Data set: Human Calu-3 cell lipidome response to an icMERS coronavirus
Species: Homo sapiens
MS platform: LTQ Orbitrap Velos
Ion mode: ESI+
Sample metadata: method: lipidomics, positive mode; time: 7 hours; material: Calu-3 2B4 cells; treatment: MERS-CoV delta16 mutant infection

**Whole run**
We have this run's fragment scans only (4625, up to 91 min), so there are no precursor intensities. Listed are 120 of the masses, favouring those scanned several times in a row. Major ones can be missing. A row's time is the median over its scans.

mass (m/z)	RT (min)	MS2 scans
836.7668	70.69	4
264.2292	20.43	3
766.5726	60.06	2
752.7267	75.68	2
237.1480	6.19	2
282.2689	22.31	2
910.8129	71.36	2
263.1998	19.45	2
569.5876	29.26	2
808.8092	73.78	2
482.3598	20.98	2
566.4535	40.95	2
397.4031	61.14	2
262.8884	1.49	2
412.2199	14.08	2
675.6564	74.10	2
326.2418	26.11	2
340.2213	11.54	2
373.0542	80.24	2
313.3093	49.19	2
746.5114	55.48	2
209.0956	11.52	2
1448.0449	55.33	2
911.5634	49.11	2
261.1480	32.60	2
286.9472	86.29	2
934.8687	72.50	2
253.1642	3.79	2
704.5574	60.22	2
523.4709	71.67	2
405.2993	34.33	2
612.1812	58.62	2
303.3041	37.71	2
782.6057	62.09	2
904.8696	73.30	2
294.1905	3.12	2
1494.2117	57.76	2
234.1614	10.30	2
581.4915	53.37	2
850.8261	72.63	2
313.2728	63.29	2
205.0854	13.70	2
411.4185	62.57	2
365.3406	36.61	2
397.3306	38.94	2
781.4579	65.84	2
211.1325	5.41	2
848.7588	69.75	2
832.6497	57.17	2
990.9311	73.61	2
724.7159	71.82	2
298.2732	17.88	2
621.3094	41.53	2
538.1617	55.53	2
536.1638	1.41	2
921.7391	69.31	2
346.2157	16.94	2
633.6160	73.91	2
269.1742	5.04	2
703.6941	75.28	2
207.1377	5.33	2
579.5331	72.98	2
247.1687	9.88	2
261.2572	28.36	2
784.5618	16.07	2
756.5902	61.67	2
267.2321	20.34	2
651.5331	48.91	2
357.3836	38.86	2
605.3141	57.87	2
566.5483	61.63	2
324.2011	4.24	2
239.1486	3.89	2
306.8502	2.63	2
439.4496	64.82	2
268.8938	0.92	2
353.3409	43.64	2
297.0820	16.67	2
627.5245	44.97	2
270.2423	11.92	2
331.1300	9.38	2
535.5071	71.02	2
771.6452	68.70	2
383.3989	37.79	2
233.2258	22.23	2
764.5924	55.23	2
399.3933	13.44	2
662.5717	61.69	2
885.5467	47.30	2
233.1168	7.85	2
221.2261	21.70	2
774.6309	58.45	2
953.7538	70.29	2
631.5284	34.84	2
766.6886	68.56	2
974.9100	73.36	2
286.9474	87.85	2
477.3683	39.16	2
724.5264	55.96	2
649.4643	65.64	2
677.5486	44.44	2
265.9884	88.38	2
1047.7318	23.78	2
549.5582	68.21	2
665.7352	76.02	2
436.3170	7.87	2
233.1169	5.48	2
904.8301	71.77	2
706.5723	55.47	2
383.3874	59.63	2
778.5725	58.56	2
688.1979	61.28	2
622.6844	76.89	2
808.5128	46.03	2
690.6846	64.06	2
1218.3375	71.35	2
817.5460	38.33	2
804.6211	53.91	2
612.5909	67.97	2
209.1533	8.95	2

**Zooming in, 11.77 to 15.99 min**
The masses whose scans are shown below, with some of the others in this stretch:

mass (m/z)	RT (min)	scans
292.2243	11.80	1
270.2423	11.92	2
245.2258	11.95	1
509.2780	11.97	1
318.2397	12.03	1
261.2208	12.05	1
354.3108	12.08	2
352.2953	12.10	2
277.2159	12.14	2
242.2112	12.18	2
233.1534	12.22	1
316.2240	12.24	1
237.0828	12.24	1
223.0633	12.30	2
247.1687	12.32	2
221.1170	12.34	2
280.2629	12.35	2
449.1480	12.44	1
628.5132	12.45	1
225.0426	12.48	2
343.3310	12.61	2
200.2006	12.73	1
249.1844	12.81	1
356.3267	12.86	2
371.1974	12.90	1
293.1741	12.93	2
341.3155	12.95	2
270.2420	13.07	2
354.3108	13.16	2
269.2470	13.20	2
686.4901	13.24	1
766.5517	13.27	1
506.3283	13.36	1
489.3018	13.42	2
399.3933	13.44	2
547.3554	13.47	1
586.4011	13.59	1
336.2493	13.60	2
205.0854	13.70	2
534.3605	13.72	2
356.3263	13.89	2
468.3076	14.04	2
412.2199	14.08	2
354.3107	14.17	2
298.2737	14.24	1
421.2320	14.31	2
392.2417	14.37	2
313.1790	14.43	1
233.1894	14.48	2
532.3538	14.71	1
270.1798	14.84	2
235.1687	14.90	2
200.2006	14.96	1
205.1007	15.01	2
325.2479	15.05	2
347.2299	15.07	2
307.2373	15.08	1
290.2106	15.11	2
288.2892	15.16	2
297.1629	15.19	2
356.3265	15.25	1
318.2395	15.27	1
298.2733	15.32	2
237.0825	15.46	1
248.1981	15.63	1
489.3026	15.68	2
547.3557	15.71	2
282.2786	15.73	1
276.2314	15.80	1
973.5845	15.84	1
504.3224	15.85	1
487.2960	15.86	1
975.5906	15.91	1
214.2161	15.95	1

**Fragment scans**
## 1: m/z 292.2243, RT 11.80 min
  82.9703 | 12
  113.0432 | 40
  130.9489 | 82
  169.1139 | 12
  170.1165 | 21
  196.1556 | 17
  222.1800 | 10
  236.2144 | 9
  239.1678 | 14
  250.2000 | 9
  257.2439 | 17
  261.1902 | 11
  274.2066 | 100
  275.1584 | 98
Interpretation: Tentative composition C16H31NNaO2+. This ion alone may not settle the call. Much of the strong signal is not assigned to this ion.

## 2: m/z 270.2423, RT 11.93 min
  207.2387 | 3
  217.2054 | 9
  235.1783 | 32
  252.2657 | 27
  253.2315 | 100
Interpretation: Tentative composition C16H32NO2+. This scan alone may not settle the call. Much of the strong signal is not assigned to this ion.

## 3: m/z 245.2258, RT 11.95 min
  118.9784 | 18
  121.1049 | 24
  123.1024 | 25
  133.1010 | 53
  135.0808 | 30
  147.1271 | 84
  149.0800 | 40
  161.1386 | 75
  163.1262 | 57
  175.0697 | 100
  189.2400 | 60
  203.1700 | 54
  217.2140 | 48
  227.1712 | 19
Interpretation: The ion is C18H29+. This scan alone may not settle the call. Much of the strong signal is not assigned to this ion.

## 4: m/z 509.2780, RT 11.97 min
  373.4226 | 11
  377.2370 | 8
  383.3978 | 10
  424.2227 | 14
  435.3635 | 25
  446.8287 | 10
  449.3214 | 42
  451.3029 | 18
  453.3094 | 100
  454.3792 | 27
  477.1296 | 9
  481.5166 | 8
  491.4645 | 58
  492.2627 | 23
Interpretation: Tentative composition C29H43NaO4P+. This ion alone may not settle the call. Much of the strong signal is not assigned to this ion.

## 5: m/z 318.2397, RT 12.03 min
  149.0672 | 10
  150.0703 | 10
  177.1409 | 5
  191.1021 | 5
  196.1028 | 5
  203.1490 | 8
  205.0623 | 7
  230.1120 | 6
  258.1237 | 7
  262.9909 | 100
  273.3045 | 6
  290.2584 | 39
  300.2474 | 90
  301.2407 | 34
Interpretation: The ion is C18H33NNaO2+. This ion alone may not settle the call. Much of the strong signal is not assigned to this ion.

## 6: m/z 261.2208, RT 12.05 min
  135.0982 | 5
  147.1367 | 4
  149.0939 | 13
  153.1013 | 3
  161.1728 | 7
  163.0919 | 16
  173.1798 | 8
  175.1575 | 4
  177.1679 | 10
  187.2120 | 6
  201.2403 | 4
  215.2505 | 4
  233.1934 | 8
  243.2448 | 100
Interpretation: The ion is C18H29O+. This scan alone may not settle the call. Much of the strong signal is not assigned to this ion.

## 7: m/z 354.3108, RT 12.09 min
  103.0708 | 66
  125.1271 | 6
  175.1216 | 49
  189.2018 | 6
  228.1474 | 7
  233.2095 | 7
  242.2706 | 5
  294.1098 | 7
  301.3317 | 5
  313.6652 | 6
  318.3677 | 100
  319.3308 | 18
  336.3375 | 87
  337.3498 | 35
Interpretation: Reads as siloxane background ion. This scan alone may not settle the call.

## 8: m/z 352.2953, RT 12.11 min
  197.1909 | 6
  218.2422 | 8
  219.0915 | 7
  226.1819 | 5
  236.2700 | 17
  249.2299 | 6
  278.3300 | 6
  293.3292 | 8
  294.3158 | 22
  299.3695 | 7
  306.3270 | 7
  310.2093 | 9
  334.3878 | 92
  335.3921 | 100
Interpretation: Tentative composition C20H38N3O2+. This scan alone may not settle the call. Much of the strong signal is not assigned to this ion.

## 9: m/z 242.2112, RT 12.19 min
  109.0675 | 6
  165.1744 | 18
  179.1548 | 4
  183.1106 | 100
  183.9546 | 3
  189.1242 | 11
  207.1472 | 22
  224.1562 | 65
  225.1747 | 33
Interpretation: The ion is C14H28NO2+. This scan alone may not settle the call. Much of the strong signal is not assigned to this ion.

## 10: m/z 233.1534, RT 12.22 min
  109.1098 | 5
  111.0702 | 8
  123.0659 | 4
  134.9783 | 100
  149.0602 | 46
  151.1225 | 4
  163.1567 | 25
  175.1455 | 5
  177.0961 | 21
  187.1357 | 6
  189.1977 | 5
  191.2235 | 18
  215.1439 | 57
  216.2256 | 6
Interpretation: Tentative composition C15H21O2+. Much of the strong signal is not assigned to this ion.

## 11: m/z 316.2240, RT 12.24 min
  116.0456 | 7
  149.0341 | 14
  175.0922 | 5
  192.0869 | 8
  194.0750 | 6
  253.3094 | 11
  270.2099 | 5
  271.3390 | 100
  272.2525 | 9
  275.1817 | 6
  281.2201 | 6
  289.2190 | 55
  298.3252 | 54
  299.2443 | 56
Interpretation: The ion is C18H31NNaO2+. This ion alone may not settle the call. Much of the strong signal is not assigned to this ion.

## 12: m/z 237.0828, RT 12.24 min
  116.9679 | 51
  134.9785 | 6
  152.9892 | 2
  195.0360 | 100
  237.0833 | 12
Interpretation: Reads as inorganic or metal-containing ion.

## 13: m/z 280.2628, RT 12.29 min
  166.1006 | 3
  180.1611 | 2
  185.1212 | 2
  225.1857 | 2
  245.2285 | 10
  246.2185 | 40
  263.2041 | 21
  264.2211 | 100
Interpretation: The ion is C18H34NO+. This scan alone may not settle the call. Much of the strong signal is not assigned to this ion.

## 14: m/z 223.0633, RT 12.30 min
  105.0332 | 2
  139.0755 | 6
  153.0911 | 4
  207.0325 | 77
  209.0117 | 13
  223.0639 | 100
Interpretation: Reads as siloxane background ion.

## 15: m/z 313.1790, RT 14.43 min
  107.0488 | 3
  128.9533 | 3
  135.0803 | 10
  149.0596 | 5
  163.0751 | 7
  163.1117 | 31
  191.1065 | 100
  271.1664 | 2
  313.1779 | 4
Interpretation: The ion is C20H25O3+.
Annotated peaks:
135.0803 C9H11O+
149.0596 C9H9O2+
163.0751 C10H11O2+
163.1117 C11H15O+
191.1065 C12H15O2+
313.1779 precursor

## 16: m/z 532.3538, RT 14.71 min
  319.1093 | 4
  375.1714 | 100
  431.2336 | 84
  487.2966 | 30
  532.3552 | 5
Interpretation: Level 4: C31H50NO4P | [M+H]+.
Annotated peaks:
375.1714 C21H28O4P+
431.2336 C25H36O4P+
487.2966 C29H44O4P+ (C2H7N lost)
532.3552 precursor

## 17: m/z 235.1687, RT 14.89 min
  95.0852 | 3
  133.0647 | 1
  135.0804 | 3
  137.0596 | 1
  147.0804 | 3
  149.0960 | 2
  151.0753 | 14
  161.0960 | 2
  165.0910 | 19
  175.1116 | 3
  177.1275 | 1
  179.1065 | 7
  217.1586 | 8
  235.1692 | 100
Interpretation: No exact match. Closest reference: Cashmeran, CC1C(C)(C)C2=C(C(=O)CCC2)C1(C)C ([M+H]+ 207.1743), shifted by +27.9949 (+CO). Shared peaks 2, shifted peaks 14. Ion C15H23O2+, neutral C15H22O2. The formula is firmer than the structure.
Annotated peaks:
95.0852 C7H11+
133.0647 C9H9O+
135.0804 C9H11O+
137.0596 C8H9O2+ (C7H14 lost)
147.0804 C10H11O+ (C5H12O lost)
149.0960 C10H13O+ (C5H10O lost)
151.0753 C9H11O2+ (C6H12 lost)
161.0960 C11H13O+ (C4H10O lost)
165.0910 C10H13O2+ (C5H10 lost)
175.1116 C12H15O+ (C3H8O lost)
177.1275 C12H17O+ (C3H6O lost)
179.1065 C11H15O2+ (C4H8 lost)
217.1586 C15H21O+ (H2O lost)
235.1692 precursor

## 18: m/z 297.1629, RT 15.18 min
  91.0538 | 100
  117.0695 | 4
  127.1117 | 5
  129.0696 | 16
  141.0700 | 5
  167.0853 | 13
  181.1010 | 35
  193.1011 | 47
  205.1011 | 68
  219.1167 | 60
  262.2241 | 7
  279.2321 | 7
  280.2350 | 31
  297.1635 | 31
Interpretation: The ion is C23H21+.
Annotated peaks:
91.0538 C7H7+
129.0696 C10H9+
141.0700 C11H9+
167.0853 C13H11+
181.1010 C14H13+
193.1011 C15H13+
205.1011 C16H13+ (C7H8 lost)
219.1167 C17H15+ (C6H6 lost)
297.1635 precursor

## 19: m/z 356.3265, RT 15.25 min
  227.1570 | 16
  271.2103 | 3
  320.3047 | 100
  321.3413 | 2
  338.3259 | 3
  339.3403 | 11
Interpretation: Ranked ion formulas (unconfirmed): C20H42N3O2+, score 0.14. Losses from the precursor: 2 H2O to 320.3047.

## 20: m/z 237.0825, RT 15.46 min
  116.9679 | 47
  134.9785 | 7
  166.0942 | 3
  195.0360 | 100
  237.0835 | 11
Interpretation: Reads as inorganic or metal-containing ion.

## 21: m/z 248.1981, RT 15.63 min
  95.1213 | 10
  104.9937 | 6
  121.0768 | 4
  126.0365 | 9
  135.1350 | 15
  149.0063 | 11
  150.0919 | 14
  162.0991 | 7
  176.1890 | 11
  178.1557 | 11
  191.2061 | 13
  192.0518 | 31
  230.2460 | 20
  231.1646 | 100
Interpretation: The ion is C14H27NNaO+. This ion alone may not settle the call. Much of the strong signal is not assigned to this ion.

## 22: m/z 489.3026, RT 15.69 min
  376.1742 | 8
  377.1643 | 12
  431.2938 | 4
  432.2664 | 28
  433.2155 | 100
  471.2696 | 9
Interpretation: Tentative composition C29H44O4P+. The selected precursor is its M+2 isotope peak.

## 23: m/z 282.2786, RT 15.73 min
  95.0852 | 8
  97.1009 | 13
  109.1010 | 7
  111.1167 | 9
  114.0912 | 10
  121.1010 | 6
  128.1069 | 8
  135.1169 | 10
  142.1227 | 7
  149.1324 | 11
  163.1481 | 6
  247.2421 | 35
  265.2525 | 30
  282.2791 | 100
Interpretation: A weak lead: FA 18:1 amide, C18H35NO, [M+H]+.
Annotated peaks:
95.0852 C7H11+
97.1009 C7H13+
109.1010 C8H13+
111.1167 C8H15+
114.0912 C6H12NO+
121.1010 C9H13+
128.1069 C7H14NO+
135.1169 C10H15+
142.1227 C8H16NO+
149.1324 C11H17+
247.2421 C18H31+ (H2O + NH3 lost)
265.2525 C18H33O+ (NH3 lost)
282.2791 precursor

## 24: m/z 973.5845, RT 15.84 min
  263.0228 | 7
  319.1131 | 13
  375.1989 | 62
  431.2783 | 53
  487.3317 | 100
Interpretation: Tentative composition C58H87O8P2+. This scan alone may not settle the call.
Annotated peaks:
263.0228 C9H13O5P2+
431.2783 C26H39O5+

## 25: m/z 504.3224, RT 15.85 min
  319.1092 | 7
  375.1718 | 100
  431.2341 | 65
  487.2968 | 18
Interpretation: Tentative composition C29H47NO4P+.
Annotated peaks:
319.1092 C17H20O4P+
375.1718 C21H28O4P+
431.2341 C25H36O4P+ (C4H11N lost)
487.2968 C29H44O4P+ (NH3 lost)
Candidates for C29H43O4P [M+NH4]+, with the chance of each:
CC(C)(C)c1cc2c(c(C(C)(C)C)c1)OP(=O)(O)Oc1c(cc(C(C)(C)C)cc1C(C)(C)C)C2, p=47%
something else, p=53%

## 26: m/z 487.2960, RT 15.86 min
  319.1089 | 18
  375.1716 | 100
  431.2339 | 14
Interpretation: [M+H]+ of C29H43O4P; best candidate, uncertain: CC(C)(C)c1cc2c(c(C(C)(C)C)c1)OP(=O)(O)Oc1c(cc(C(C)(C)C)cc1C(C)(C)C)C2.
Annotated peaks:
319.1089 C17H20O4P+
375.1716 C21H28O4P+
431.2339 C25H36O4P+ (C4H8 lost)
Candidates for C29H43O4P [M+H]+, with the chance of each:
CC(C)(C)c1cc2c(c(C(C)(C)C)c1)OP(=O)(O)Oc1c(cc(C(C)(C)C)cc1C(C)(C)C)C2, p=54%
CC(C)(C)c1ccc2c(C(C)(C)C)c1Cc1c(C(C)(C)C)ccc(c1C(C)(C)C)OP(=O)(O)O2, p=4%
COP1(=O)Oc2c(cc(C(C)(C)C)cc2C(C)(C)C)-c2cc(C(C)(C)C)cc(C(C)(C)C)c2O1, p=4%
CC(C)(C)c1cc2c(c(C(C)(C)C)c1)Cc1c(cc(C(C)(C)C)cc1C(C)(C)C)OP(=O)(O)O2, p=4%
something else, p=34%

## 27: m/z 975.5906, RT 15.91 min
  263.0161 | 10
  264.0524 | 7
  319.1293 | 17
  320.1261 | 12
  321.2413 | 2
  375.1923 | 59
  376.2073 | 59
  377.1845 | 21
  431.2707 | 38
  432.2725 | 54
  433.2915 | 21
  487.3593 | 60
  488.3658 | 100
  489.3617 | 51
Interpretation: Tentative composition C58H87O8P2+. The selected precursor is its M+2 isotope peak.

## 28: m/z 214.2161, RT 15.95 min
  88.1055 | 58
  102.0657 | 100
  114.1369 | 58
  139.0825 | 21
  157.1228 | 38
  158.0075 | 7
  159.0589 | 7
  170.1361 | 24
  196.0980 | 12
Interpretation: Unknown.

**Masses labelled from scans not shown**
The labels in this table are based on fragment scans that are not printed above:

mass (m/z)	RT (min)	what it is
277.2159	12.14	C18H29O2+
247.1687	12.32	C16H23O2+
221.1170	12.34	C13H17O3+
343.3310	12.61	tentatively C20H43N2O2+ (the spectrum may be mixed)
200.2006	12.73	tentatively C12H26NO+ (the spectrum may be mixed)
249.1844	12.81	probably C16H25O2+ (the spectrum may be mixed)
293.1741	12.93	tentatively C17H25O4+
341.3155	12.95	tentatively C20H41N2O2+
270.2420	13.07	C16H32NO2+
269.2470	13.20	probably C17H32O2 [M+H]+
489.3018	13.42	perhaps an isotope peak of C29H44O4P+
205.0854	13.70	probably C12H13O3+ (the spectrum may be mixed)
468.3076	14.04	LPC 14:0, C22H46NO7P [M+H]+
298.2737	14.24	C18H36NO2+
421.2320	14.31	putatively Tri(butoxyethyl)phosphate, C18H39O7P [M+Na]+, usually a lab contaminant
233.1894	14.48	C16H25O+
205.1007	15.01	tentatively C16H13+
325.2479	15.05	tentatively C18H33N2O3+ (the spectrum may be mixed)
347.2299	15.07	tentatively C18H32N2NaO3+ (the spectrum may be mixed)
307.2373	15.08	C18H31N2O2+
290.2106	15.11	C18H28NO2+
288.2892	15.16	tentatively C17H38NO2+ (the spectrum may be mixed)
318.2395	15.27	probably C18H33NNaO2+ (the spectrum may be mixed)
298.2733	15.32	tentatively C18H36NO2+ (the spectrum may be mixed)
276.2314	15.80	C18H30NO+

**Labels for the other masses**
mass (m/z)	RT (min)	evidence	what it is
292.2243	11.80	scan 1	tentatively C16H31NNaO2+ (the spectrum may be mixed)
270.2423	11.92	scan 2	tentatively C16H32NO2+ (the spectrum may be mixed)
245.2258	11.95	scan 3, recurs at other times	probably C18H29+ (the spectrum may be mixed) (perhaps background, or a peak's tail)
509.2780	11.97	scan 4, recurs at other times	tentatively C29H43NaO4P+ (the spectrum may be mixed) (perhaps background, or a peak's tail)
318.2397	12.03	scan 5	probably C18H33NNaO2+ (the spectrum may be mixed)
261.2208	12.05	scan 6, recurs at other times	probably C18H29O+ (the spectrum may be mixed) (perhaps background, or a peak's tail)
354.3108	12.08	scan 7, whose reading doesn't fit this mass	unlabelled
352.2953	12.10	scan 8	tentatively C20H38N3O2+ (the spectrum may be mixed)
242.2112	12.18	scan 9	probably C14H28NO2+ (the spectrum may be mixed)
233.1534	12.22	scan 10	tentatively C15H21O2+ (the spectrum may be mixed)
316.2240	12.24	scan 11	probably C18H31NNaO2+ (the spectrum may be mixed)
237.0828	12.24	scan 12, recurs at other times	probably an inorganic or metal-containing ion (perhaps background, or a peak's tail)
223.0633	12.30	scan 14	probably a siloxane background ion
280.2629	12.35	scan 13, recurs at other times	probably C18H34NO+ (the spectrum may be mixed) (perhaps background, or a peak's tail)
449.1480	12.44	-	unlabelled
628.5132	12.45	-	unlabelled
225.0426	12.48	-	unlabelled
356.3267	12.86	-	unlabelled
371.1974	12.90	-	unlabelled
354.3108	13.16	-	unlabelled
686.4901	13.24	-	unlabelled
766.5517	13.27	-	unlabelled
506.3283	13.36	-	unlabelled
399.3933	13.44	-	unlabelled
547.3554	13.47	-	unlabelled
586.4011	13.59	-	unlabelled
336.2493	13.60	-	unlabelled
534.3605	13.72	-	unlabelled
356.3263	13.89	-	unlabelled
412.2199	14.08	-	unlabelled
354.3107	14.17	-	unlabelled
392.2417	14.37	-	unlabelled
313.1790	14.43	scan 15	C20H25O3+
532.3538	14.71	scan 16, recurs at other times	probably C31H50NO4P [M+H]+ (perhaps background, or a peak's tail)
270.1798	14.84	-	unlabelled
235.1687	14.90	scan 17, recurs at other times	probably C15H22O2 [M+H]+ (perhaps background, or a peak's tail)
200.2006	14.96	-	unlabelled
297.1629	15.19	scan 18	C23H21+
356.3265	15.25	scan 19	unlabelled
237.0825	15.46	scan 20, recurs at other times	probably an inorganic or metal-containing ion (perhaps background, or a peak's tail)
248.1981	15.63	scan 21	probably C14H27NNaO+ (the spectrum may be mixed)
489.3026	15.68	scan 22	perhaps an isotope peak of C29H44O4P+
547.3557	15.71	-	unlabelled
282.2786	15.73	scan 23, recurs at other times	tentatively FA 18:1 amide, C18H35NO [M+H]+, usually a lab contaminant (perhaps background, or a peak's tail)
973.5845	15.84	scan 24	tentatively C58H87O8P2+
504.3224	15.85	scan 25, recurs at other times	tentatively C29H47NO4P+ (perhaps background, or a peak's tail)
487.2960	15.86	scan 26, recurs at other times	tentatively CC(C)(C)c1cc2c(c(C(C)(C)C)c1)OP(=O)(O)Oc1c(cc(C(C)(C)C)cc1C(C)(C)C)C2, C29H43O4P [M+H]+, usually a lab contaminant (perhaps background, or a peak's tail)
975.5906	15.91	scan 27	perhaps an isotope peak of C58H87O8P2+
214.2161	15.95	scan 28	unlabelled